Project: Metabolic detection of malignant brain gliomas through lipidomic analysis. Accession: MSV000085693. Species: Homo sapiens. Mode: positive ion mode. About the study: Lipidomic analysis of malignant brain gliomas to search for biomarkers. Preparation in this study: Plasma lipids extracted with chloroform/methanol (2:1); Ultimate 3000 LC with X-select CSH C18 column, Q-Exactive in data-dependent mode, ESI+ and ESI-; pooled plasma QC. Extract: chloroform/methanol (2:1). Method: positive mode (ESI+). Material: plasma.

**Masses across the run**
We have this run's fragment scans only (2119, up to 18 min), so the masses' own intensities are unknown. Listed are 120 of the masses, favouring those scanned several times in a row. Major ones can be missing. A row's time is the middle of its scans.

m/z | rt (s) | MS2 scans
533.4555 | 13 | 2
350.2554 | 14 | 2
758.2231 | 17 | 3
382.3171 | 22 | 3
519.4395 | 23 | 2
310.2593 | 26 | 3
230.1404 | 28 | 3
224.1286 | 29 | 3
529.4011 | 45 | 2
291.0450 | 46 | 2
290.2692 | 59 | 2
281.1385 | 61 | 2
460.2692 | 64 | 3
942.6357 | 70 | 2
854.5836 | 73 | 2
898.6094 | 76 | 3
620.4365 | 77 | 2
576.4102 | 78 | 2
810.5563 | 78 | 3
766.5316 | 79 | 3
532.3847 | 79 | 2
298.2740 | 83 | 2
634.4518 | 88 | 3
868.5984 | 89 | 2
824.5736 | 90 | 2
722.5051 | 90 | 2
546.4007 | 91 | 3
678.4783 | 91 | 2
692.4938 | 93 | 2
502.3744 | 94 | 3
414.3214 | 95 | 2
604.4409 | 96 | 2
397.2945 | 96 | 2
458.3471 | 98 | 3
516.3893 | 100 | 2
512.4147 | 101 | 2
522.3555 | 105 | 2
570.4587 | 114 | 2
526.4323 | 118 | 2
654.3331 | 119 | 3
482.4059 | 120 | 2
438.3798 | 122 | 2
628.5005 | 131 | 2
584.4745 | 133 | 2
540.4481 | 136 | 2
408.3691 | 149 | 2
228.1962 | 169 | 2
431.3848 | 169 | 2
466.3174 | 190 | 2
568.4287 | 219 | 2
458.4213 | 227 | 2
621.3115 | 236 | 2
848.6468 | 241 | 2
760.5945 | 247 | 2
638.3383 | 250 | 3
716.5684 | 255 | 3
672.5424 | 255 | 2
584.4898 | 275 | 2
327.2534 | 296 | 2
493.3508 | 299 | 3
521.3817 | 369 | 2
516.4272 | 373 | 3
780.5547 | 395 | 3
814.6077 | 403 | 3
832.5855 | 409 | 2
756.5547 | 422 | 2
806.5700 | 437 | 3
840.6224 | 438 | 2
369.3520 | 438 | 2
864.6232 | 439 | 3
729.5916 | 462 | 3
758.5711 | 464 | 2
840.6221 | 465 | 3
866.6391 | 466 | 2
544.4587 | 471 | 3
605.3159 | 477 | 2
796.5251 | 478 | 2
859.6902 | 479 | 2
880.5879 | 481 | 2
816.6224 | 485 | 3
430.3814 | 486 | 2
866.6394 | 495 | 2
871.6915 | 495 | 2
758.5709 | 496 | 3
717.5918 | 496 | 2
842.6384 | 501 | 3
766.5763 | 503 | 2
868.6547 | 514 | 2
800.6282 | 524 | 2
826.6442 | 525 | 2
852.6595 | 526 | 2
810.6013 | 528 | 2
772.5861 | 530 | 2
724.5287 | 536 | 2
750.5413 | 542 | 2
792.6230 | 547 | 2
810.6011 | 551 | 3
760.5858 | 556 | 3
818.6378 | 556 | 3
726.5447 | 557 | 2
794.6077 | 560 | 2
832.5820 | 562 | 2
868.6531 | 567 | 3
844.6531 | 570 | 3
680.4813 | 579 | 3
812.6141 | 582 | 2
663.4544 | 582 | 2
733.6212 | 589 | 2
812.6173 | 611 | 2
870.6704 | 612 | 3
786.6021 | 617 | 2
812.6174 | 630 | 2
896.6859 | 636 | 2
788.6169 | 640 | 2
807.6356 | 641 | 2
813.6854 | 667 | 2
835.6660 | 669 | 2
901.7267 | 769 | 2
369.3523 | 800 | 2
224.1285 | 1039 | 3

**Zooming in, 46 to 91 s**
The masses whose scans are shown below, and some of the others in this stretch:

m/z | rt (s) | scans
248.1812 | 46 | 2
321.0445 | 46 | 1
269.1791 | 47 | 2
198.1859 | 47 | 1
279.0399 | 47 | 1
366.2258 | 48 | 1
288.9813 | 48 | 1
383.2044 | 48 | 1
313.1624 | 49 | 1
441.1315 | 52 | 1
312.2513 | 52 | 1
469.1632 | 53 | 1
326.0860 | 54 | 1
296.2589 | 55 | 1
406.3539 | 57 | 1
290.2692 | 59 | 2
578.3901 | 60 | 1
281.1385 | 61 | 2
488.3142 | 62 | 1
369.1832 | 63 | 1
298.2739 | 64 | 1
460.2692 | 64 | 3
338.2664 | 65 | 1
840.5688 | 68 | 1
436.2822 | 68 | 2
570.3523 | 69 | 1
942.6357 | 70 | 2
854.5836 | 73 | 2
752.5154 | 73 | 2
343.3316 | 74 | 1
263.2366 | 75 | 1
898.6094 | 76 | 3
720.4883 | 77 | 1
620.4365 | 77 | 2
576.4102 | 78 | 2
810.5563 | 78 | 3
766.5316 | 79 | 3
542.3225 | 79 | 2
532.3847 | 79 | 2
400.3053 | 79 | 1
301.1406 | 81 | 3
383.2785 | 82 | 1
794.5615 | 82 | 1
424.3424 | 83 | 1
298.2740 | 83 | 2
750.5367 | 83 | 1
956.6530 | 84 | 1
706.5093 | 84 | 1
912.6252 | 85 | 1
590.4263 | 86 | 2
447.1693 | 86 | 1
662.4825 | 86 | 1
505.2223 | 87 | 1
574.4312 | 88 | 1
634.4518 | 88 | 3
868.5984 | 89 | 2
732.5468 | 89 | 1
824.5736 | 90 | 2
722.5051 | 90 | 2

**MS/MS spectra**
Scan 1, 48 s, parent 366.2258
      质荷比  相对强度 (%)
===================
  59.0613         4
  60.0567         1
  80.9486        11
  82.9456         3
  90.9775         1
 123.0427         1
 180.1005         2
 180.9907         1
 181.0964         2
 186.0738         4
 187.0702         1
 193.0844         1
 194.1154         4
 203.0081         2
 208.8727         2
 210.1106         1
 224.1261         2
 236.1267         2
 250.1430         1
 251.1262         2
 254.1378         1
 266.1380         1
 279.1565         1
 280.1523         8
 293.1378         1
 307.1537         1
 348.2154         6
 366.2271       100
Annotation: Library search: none. No confident formula. Mass differences fit H2O to 348.2154. Low-mass fragments fit 59.0613 C2H7N2+.

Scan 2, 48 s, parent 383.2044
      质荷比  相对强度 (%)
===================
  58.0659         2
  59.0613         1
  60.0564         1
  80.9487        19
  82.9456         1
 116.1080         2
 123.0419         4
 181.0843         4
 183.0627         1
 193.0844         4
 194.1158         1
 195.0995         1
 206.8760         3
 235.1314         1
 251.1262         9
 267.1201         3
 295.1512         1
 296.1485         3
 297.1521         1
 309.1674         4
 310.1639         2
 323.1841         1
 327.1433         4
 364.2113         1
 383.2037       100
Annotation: Ion formula probably C18H32NaO7+. Another ion of the same compound would help confirm this.

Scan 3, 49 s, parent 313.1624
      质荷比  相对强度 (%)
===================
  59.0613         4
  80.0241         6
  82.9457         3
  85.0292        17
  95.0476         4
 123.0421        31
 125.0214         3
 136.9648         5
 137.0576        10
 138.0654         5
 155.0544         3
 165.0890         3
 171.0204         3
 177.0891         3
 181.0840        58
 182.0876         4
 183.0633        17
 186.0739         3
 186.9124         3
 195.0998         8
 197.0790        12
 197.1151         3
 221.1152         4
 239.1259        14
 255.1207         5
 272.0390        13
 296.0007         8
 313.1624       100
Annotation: Ion formula probably C14H26NaO6+. The call may need more than this one scan.
Fragment ions: 313.1624 C14H26NaO6+ (precursor); 255.1207 C11H20NaO5+; 239.1259 C11H20NaO4+; 221.1152 C11H18NaO3+; 197.1151 C9H18NaO3+; 197.0790 C8H14NaO4+; 195.0998 C9H16NaO3+; 183.0633 C7H12NaO4+; 181.0840 C8H14NaO3+; 177.0891 C9H14NaO2+; 165.0890 C8H14NaO2+; 137.0576 C6H10NaO2+; 125.0214 C4H6NaO3+; 123.0421 C5H8NaO2+; 95.0476 C4H8NaO+; 85.0292 C4H5O2+

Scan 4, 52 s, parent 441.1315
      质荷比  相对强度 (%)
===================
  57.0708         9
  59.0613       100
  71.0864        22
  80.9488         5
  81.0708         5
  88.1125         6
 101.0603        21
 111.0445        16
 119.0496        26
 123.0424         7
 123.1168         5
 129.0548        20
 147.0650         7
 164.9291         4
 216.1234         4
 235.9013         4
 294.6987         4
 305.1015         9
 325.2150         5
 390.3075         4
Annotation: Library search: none. Ranked ion formulas (unconfirmed): C23H17N6O4+ 0.14. Low-mass fragments fit 123.1168 C9H15+, 111.0445 C6H7O2+, 101.0603 C5H9O2+, 88.1125 C5H14N+, 71.0864 C5H11+, 59.0613 C2H7N2+, 57.0708 C4H9+.

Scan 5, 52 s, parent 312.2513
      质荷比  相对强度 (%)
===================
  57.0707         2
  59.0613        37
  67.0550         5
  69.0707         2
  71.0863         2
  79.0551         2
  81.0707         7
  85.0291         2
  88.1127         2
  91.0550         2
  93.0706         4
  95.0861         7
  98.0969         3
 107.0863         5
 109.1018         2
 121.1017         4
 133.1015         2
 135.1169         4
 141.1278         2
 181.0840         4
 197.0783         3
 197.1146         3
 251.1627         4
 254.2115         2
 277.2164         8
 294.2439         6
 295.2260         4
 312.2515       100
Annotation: Ion formula probably C16H35NNaO3+. Another ion of the same compound would help confirm this.
Fragment ions: 312.2515 C16H35NNaO3+ (precursor); 295.2260 C16H32NaO3+; 141.1278 C9H17O+; 135.1169 C10H15+; 133.1015 C10H13+; 121.1017 C9H13+; 109.1018 C8H13+; 107.0863 C8H11+; 98.0969 C6H12N+; 95.0861 C7H11+; 93.0706 C7H9+; 91.0550 C7H7+; 88.1127 C5H14N+; 85.0291 C4H5O2+; 81.0707 C6H9+; 79.0551 C6H7+; 71.0863 C5H11+; 69.0707 C5H9+; 67.0550 C5H7+; 57.0707 C4H9+

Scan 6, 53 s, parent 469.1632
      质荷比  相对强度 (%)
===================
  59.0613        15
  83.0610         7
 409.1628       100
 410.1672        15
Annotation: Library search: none. No confident formula. Low-mass fragments fit 83.0610 C4H7N2+, 59.0613 C2H7N2+.

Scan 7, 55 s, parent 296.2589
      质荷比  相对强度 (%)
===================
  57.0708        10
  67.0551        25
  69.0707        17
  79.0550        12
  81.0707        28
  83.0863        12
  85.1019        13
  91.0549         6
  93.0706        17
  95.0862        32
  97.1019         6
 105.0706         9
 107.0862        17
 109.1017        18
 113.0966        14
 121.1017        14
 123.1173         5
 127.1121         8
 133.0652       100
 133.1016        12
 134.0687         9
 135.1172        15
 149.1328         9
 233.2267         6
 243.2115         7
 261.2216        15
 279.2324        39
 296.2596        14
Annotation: The ion is C18H34NO2+.
Fragment ions: 296.2596 C18H34NO2+ (precursor); 279.2324 C18H31O2+; 261.2216 C18H29O+; 243.2115 C18H27+; 233.2267 C17H29+; 149.1328 C11H17+; 135.1172 C10H15+; 133.1016 C10H13+; 133.0652 C9H9O+; 127.1121 C8H15O+; 123.1173 C9H15+; 121.1017 C9H13+; 113.0966 C7H13O+; 109.1017 C8H13+; 107.0862 C8H11+; 105.0706 C8H9+; 97.1019 C7H13+; 95.0862 C7H11+; 93.0706 C7H9+; 91.0549 C7H7+; 85.1019 C6H13+; 83.0863 C6H11+; 81.0707 C6H9+; 79.0550 C6H7+; 69.0707 C5H9+; 67.0551 C5H7+; 57.0708 C4H9+

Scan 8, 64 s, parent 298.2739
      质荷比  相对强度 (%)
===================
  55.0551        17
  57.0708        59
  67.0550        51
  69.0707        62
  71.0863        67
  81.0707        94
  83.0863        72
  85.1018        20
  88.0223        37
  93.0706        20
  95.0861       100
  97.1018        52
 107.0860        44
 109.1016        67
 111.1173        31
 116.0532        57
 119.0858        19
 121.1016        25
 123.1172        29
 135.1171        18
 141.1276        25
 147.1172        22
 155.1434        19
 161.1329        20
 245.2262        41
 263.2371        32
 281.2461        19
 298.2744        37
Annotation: The ion is C18H36NO2+.
Fragment ions: 298.2744 C18H36NO2+ (precursor); 161.1329 C12H17+; 155.1434 C10H19O+; 147.1172 C11H15+; 141.1276 C9H17O+; 135.1171 C10H15+; 123.1172 C9H15+; 121.1016 C9H13+; 119.0858 C9H11+; 111.1173 C8H15+; 109.1016 C8H13+; 107.0860 C8H11+; 97.1018 C7H13+; 95.0861 C7H11+; 93.0706 C7H9+; 85.1018 C6H13+; 83.0863 C6H11+; 81.0707 C6H9+; 71.0863 C5H11+; 69.0707 C5H9+; 67.0550 C5H7+; 57.0708 C4H9+; 55.0551 C4H7+

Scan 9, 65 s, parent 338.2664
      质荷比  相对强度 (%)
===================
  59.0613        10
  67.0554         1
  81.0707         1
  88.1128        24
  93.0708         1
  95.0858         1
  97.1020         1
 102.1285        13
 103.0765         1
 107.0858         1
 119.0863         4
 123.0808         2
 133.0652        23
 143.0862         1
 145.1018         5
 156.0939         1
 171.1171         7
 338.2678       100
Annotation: The ion is C18H37NNaO3+. Another ion of the same compound would help confirm this.
Fragment ions: 338.2678 C18H37NNaO3+ (precursor); 145.1018 C11H13+; 123.0808 C8H11O+; 119.0863 C9H11+; 107.0858 C8H11+; 103.0765 C5H11O2+; 102.1285 C6H16N+; 97.1020 C7H13+; 95.0858 C7H11+; 93.0708 C7H9+; 88.1128 C5H14N+; 81.0707 C6H9+; 67.0554 C5H7+

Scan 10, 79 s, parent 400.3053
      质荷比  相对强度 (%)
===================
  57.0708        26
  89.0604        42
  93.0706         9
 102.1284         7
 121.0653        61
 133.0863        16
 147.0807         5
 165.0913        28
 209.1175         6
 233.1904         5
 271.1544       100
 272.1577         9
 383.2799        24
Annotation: The ion is C22H42NO5+. Likely class: Benzene and substituted derivatives.
Fragment ions: 383.2799 C22H39O5+; 271.1544 C14H23O5+; 209.1175 C12H17O3+; 165.0913 C10H13O2+; 147.0807 C10H11O+; 121.0653 C8H9O+; 93.0706 C7H9+; 57.0708 C4H9+

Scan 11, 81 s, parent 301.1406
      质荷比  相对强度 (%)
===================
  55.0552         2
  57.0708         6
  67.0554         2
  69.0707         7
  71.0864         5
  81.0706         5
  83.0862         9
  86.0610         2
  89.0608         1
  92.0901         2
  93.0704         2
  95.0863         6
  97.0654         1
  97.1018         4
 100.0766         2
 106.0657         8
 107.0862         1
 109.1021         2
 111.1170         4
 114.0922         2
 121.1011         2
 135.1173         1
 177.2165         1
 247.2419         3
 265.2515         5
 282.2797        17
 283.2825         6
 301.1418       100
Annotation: Ion formula probably C16H22NaO4+. This scan alone may not settle the call.
Fragment ions: 301.1418 C16H22NaO4+ (precursor); 135.1173 C10H15+; 121.1011 C9H13+; 111.1170 C8H15+; 109.1021 C8H13+; 107.0862 C8H11+; 97.1018 C7H13+; 97.0654 C6H9O+; 95.0863 C7H11+; 93.0704 C7H9+; 83.0862 C6H11+; 81.0706 C6H9+; 71.0864 C5H11+; 69.0707 C5H9+; 67.0554 C5H7+; 57.0708 C4H9+; 55.0552 C4H7+

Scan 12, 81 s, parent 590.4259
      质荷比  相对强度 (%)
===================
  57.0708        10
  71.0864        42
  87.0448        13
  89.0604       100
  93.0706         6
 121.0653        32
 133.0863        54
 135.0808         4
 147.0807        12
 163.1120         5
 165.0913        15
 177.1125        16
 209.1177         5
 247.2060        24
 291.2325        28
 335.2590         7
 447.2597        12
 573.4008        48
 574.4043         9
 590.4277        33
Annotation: [M+NH4]+ of C31H56O9; a weak lead is CCCCCCCCCc1ccc(OCCOCCOCCOCCOCCOCCOCCOCCO)cc1 or something close to it. Likely class: Phenol ethers.
Ranked candidates for C31H56O9 [M+NH4]+: CCCCCCCCCc1ccc(OCCOCCOCCOCCOCCOCCOCCOCCO)cc1 (0.42); CCCCCCC(C)(C)c1ccc(OCCOCCOCCOCCOCCOCCOCCOCCO)cc1 (0.07); CCC(C)CCC(CC)c1ccc(OCCOCCOCCOCCOCCOCCOCCOCCO)cc1 (0.03); other (0.48)
Fragment ions: 590.4277 C31H60NO9+ (precursor); 573.4008 C31H57O9+; 447.2597 C22H39O9+; 291.2325 C19H31O2+; 247.2060 C17H27O+; 209.1177 C12H17O3+; 165.0913 C10H13O2+; 163.1120 C11H15O+; 147.0807 C10H11O+; 135.0808 C9H11O+; 121.0653 C8H9O+; 93.0706 C7H9+; 87.0448 C4H7O2+; 71.0864 C5H11+; 57.0708 C4H9+

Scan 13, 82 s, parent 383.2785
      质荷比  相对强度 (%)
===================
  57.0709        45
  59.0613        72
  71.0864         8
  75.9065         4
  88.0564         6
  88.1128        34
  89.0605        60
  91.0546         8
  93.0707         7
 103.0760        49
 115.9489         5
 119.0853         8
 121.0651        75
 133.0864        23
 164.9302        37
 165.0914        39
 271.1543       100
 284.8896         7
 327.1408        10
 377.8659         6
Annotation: [M+H]+ of C22H38O5; best candidate, uncertain: Triton X-45(n=4), CC(C)(C)CC(C)(C)c1ccc(OCCOCCOCCOCCO)cc1.
Ranked candidates for C22H38O5 [M+H]+: Triton X-45(n=4), CC(C)(C)CC(C)(C)c1ccc(OCCOCCOCCOCCO)cc1 (0.64); other (0.36)
Fragment ions: 271.1543 C14H23O5+; 165.0914 C10H13O2+; 121.0651 C8H9O+; 119.0853 C9H11+; 103.0760 C5H11O2+; 93.0707 C7H9+; 91.0546 C7H7+; 71.0864 C5H11+; 57.0709 C4H9+

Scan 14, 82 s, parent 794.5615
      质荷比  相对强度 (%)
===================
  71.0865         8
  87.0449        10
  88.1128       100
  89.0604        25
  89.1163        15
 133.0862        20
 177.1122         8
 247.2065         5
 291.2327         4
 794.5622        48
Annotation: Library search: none. No confident formula. Low-mass fragments fit 89.0604 C4H9O2+, 88.1128 C5H14N+, 87.0449 C4H7O2+, 71.0865 C5H11+.

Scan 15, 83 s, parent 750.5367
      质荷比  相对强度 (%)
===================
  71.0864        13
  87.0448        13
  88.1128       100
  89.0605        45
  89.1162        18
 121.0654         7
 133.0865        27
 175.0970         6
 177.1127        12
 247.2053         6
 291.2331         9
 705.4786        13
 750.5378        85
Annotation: Ion formula probably C39H76NO12+.
Fragment ions: 750.5378 C39H76NO12+ (precursor); 291.2331 C19H31O2+; 177.1127 C8H17O4+; 175.0970 C8H15O4+; 133.0865 C6H13O3+; 121.0654 C8H9O+; 89.0605 C4H9O2+; 87.0448 C4H7O2+; 71.0864 C5H11+

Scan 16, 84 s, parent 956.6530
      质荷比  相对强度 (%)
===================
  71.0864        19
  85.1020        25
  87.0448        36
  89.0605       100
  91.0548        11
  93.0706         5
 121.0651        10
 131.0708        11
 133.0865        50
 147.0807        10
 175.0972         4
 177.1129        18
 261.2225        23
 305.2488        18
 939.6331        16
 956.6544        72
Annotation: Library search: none. No confident formula. Low-mass fragments fit 133.0865 C6H13O3+, 131.0708 C6H11O3+, 121.0651 C8H9O+, 91.0548 C7H7+, 89.0605 C4H9O2+, 87.0448 C4H7O2+, 85.1020 C6H13+, 71.0864 C5H11+.

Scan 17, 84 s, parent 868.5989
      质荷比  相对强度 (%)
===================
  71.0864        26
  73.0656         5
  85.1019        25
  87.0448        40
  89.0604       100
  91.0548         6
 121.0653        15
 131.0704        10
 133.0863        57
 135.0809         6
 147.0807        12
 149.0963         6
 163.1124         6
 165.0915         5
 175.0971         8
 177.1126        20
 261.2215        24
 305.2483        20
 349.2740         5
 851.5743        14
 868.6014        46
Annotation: Ion formula probably C44H86NO15+.
Ranked candidates for C44H82O15 [M+NH4]+: CCCCCCCCCCc1ccc(OCCOCCOCCOCCOCCOCCOCCOCCOCCOCCOCCOCCOCCOCCO)cc1 (in silico) (0.22); other (0.78)
Fragment ions: 868.6014 C44H86NO15+ (precursor); 851.5743 C44H83O15+; 349.2740 C22H37O3+; 305.2483 C20H33O2+; 177.1126 C8H17O4+; 175.0971 C8H15O4+; 165.0915 C10H13O2+; 163.1124 C11H15O+; 149.0963 C10H13O+; 147.0807 C10H11O+; 135.0809 C9H11O+; 133.0863 C6H13O3+; 131.0704 C6H11O3+; 121.0653 C8H9O+; 91.0548 C7H7+; 89.0604 C4H9O2+; 87.0448 C4H7O2+; 85.1019 C6H13+; 73.0656 C4H9O+; 71.0864 C5H11+

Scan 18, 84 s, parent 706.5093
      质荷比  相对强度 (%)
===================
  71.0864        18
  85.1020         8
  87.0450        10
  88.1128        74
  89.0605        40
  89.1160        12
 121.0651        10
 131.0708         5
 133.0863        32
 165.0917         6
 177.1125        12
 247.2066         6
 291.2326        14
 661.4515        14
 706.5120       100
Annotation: The ion is C37H72NO11+.
Fragment ions: 706.5120 C37H72NO11+ (precursor); 291.2326 C19H31O2+; 247.2066 C17H27O+; 165.0917 C10H13O2+; 131.0708 C6H11O3+; 121.0651 C8H9O+; 87.0450 C4H7O2+; 85.1020 C6H13+; 71.0864 C5H11+

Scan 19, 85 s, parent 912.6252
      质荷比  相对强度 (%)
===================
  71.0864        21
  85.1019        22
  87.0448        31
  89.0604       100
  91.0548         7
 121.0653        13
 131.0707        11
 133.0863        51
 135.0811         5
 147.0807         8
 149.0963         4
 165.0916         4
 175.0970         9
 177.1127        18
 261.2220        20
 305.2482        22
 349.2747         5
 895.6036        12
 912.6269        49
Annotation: Ion formula probably C46H90NO16+.
Ranked candidates for C46H86O16 [M+NH4]+: CCCCCCCCCCc1ccc(OCCOCCOCCOCCOCCOCCOCCOCCOCCOCCOCCOCCOCCOCCOCCO)cc1 (in silico) (0.13); other (0.87)
Fragment ions: 912.6269 C46H90NO16+ (precursor); 895.6036 C46H87O16+; 349.2747 C22H37O3+; 305.2482 C20H33O2+; 261.2220 C18H29O+; 177.1127 C8H17O4+; 175.0970 C8H15O4+; 165.0916 C10H13O2+; 149.0963 C10H13O+; 147.0807 C10H11O+; 135.0811 C9H11O+; 133.0863 C6H13O3+; 131.0707 C6H11O3+; 121.0653 C8H9O+; 91.0548 C7H7+; 89.0604 C4H9O2+; 87.0448 C4H7O2+; 85.1019 C6H13+; 71.0864 C5H11+

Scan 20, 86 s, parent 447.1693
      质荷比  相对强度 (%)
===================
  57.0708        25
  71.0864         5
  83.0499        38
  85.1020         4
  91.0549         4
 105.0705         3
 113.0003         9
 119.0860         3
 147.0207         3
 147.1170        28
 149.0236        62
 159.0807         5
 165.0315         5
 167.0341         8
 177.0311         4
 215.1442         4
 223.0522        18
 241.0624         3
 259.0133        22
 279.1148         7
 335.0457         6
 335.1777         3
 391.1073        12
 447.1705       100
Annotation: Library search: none. Ranked ion formulas (unconfirmed): C23H28ClN2O5+ 0.11. Mass differences fit C4H8 to 391.1073. Low-mass fragments fit 147.1170 C11H15+, 91.0549 C7H7+, 85.1020 C6H13+, 83.0499 C5H7O+, 71.0864 C5H11+, 57.0708 C4H9+.

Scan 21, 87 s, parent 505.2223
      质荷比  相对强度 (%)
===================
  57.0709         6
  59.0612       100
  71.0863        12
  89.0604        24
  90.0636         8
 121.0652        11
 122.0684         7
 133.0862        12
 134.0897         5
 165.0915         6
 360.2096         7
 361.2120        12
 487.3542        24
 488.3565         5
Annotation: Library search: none. No confident formula. Low-mass fragments fit 121.0652 C8H9O+, 89.0604 C4H9O2+, 71.0863 C5H11+, 59.0612 C2H7N2+, 57.0709 C4H9+.

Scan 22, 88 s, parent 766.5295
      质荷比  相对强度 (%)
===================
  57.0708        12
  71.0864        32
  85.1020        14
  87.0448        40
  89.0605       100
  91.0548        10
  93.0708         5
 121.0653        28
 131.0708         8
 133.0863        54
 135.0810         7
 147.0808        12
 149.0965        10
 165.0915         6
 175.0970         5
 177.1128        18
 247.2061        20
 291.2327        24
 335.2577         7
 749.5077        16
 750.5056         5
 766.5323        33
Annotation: [M+NH4]+ of C39H72O13; a weak lead is CCCCCCCCCc1ccc(OCCOCCOCCOCCOCCOCCOCCOCCOCCOCCOCCOCCO)cc1 or something close to it.
Ranked candidates for C39H72O13 [M+NH4]+: CCCCCCCCCc1ccc(OCCOCCOCCOCCOCCOCCOCCOCCOCCOCCOCCOCCO)cc1 (0.33); CCCCCCC(C)(C)c1ccc(OCCOCCOCCOCCOCCOCCOCCOCCOCCOCCOCCOCCO)cc1 (0.04); other (0.63)
Fragment ions: 766.5323 C39H76NO13+ (precursor); 750.5056 C38H72NO13+; 749.5077 C39H73O13+; 291.2327 C19H31O2+; 247.2061 C17H27O+; 177.1128 C8H17O4+; 175.0970 C8H15O4+; 165.0915 C10H13O2+; 149.0965 C10H13O+; 147.0808 C10H11O+; 135.0810 C9H11O+; 133.0863 C6H13O3+; 131.0708 C6H11O3+; 121.0653 C8H9O+; 93.0708 C7H9+; 91.0548 C7H7+; 89.0605 C4H9O2+; 87.0448 C4H7O2+; 85.1020 C6H13+; 71.0864 C5H11+; 57.0708 C4H9+

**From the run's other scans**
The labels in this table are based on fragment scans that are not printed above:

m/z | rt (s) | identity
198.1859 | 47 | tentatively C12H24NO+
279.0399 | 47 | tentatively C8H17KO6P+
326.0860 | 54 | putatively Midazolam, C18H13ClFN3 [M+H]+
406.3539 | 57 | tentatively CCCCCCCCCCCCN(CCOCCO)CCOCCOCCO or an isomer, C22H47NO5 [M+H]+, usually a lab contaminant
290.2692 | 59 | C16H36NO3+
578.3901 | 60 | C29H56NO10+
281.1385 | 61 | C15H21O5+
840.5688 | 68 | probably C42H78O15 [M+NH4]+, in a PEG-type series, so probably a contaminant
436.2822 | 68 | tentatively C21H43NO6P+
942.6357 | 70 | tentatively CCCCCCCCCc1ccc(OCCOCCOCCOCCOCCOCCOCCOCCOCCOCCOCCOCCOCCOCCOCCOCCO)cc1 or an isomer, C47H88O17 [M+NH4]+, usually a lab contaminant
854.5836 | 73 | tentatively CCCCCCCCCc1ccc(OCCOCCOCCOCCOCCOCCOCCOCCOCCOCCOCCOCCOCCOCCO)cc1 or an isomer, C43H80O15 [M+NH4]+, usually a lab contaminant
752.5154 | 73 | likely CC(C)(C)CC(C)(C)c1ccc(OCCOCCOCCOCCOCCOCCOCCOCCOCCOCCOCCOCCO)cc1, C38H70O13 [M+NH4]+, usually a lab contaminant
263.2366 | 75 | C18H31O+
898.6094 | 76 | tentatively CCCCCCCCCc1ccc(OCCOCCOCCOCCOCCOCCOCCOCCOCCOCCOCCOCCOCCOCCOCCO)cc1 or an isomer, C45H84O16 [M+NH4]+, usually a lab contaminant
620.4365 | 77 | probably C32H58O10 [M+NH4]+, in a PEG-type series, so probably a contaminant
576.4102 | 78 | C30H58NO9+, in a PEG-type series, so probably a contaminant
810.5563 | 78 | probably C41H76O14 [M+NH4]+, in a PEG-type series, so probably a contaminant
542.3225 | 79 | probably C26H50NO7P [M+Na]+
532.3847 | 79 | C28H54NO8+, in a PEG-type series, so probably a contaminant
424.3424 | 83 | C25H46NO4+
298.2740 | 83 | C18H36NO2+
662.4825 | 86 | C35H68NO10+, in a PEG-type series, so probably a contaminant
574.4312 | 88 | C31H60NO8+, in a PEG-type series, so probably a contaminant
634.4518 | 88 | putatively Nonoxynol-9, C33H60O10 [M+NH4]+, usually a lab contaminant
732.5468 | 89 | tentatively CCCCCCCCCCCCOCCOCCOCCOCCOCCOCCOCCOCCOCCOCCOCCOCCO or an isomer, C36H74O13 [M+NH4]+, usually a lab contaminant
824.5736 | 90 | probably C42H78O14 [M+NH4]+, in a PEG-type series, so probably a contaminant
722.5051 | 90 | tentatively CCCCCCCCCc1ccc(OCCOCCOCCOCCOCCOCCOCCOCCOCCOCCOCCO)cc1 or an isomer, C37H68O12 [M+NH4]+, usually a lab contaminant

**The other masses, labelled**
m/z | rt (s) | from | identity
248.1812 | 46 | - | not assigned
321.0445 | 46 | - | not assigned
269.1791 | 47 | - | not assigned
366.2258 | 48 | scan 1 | not assigned
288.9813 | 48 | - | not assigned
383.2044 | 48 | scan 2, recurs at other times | tentatively C18H32NaO7+ (perhaps background, or a peak's tail)
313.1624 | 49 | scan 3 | tentatively C14H26NaO6+
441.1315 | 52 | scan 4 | not assigned
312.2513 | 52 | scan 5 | tentatively C16H35NNaO3+
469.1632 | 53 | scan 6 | not assigned
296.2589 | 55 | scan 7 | C18H34NO2+
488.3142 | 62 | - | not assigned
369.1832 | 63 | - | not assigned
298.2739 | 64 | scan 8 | C18H36NO2+
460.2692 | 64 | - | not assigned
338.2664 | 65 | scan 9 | probably C18H37NNaO3+
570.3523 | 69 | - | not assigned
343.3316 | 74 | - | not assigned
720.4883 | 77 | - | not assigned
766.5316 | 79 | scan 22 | tentatively CCCCCCCCCc1ccc(OCCOCCOCCOCCOCCOCCOCCOCCOCCOCCOCCOCCO)cc1 or an isomer, C39H72O13 [M+NH4]+, usually a lab contaminant
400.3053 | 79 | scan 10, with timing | probably [M+NH4]+ of the molecule that gives 383.2785 (tentatively Triton X-45(n=4)), usually a lab contaminant
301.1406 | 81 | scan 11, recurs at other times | tentatively C16H22NaO4+ (perhaps background, or a peak's tail)
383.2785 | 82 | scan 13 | tentatively Triton X-45(n=4), C22H38O5 [M+H]+, usually a lab contaminant
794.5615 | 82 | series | likely a PEG-type polymer or detergent, one of a series with steps of C2H4O
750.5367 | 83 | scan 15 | tentatively C39H76NO12+, in a PEG-type series, so probably a contaminant
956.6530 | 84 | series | likely a PEG-type polymer or detergent, one of a series with steps of C2H4O
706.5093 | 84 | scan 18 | C37H72NO11+, in a PEG-type series, so probably a contaminant
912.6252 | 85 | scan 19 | tentatively C46H90NO16+, in a PEG-type series, so probably a contaminant
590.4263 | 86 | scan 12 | tentatively CCCCCCCCCc1ccc(OCCOCCOCCOCCOCCOCCOCCOCCO)cc1 or an isomer, C31H56O9 [M+NH4]+, usually a lab contaminant
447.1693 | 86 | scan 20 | not assigned
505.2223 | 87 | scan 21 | not assigned
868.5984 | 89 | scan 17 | tentatively C44H86NO15+, in a PEG-type series, so probably a contaminant

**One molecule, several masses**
- At 82 s, 2 masses probably come from one molecule, tentatively Triton X-45(n=4) (C22H38O5), usually a lab contaminant: 383.2785 [M+H]+ and 400.3053 [M+NH4]+.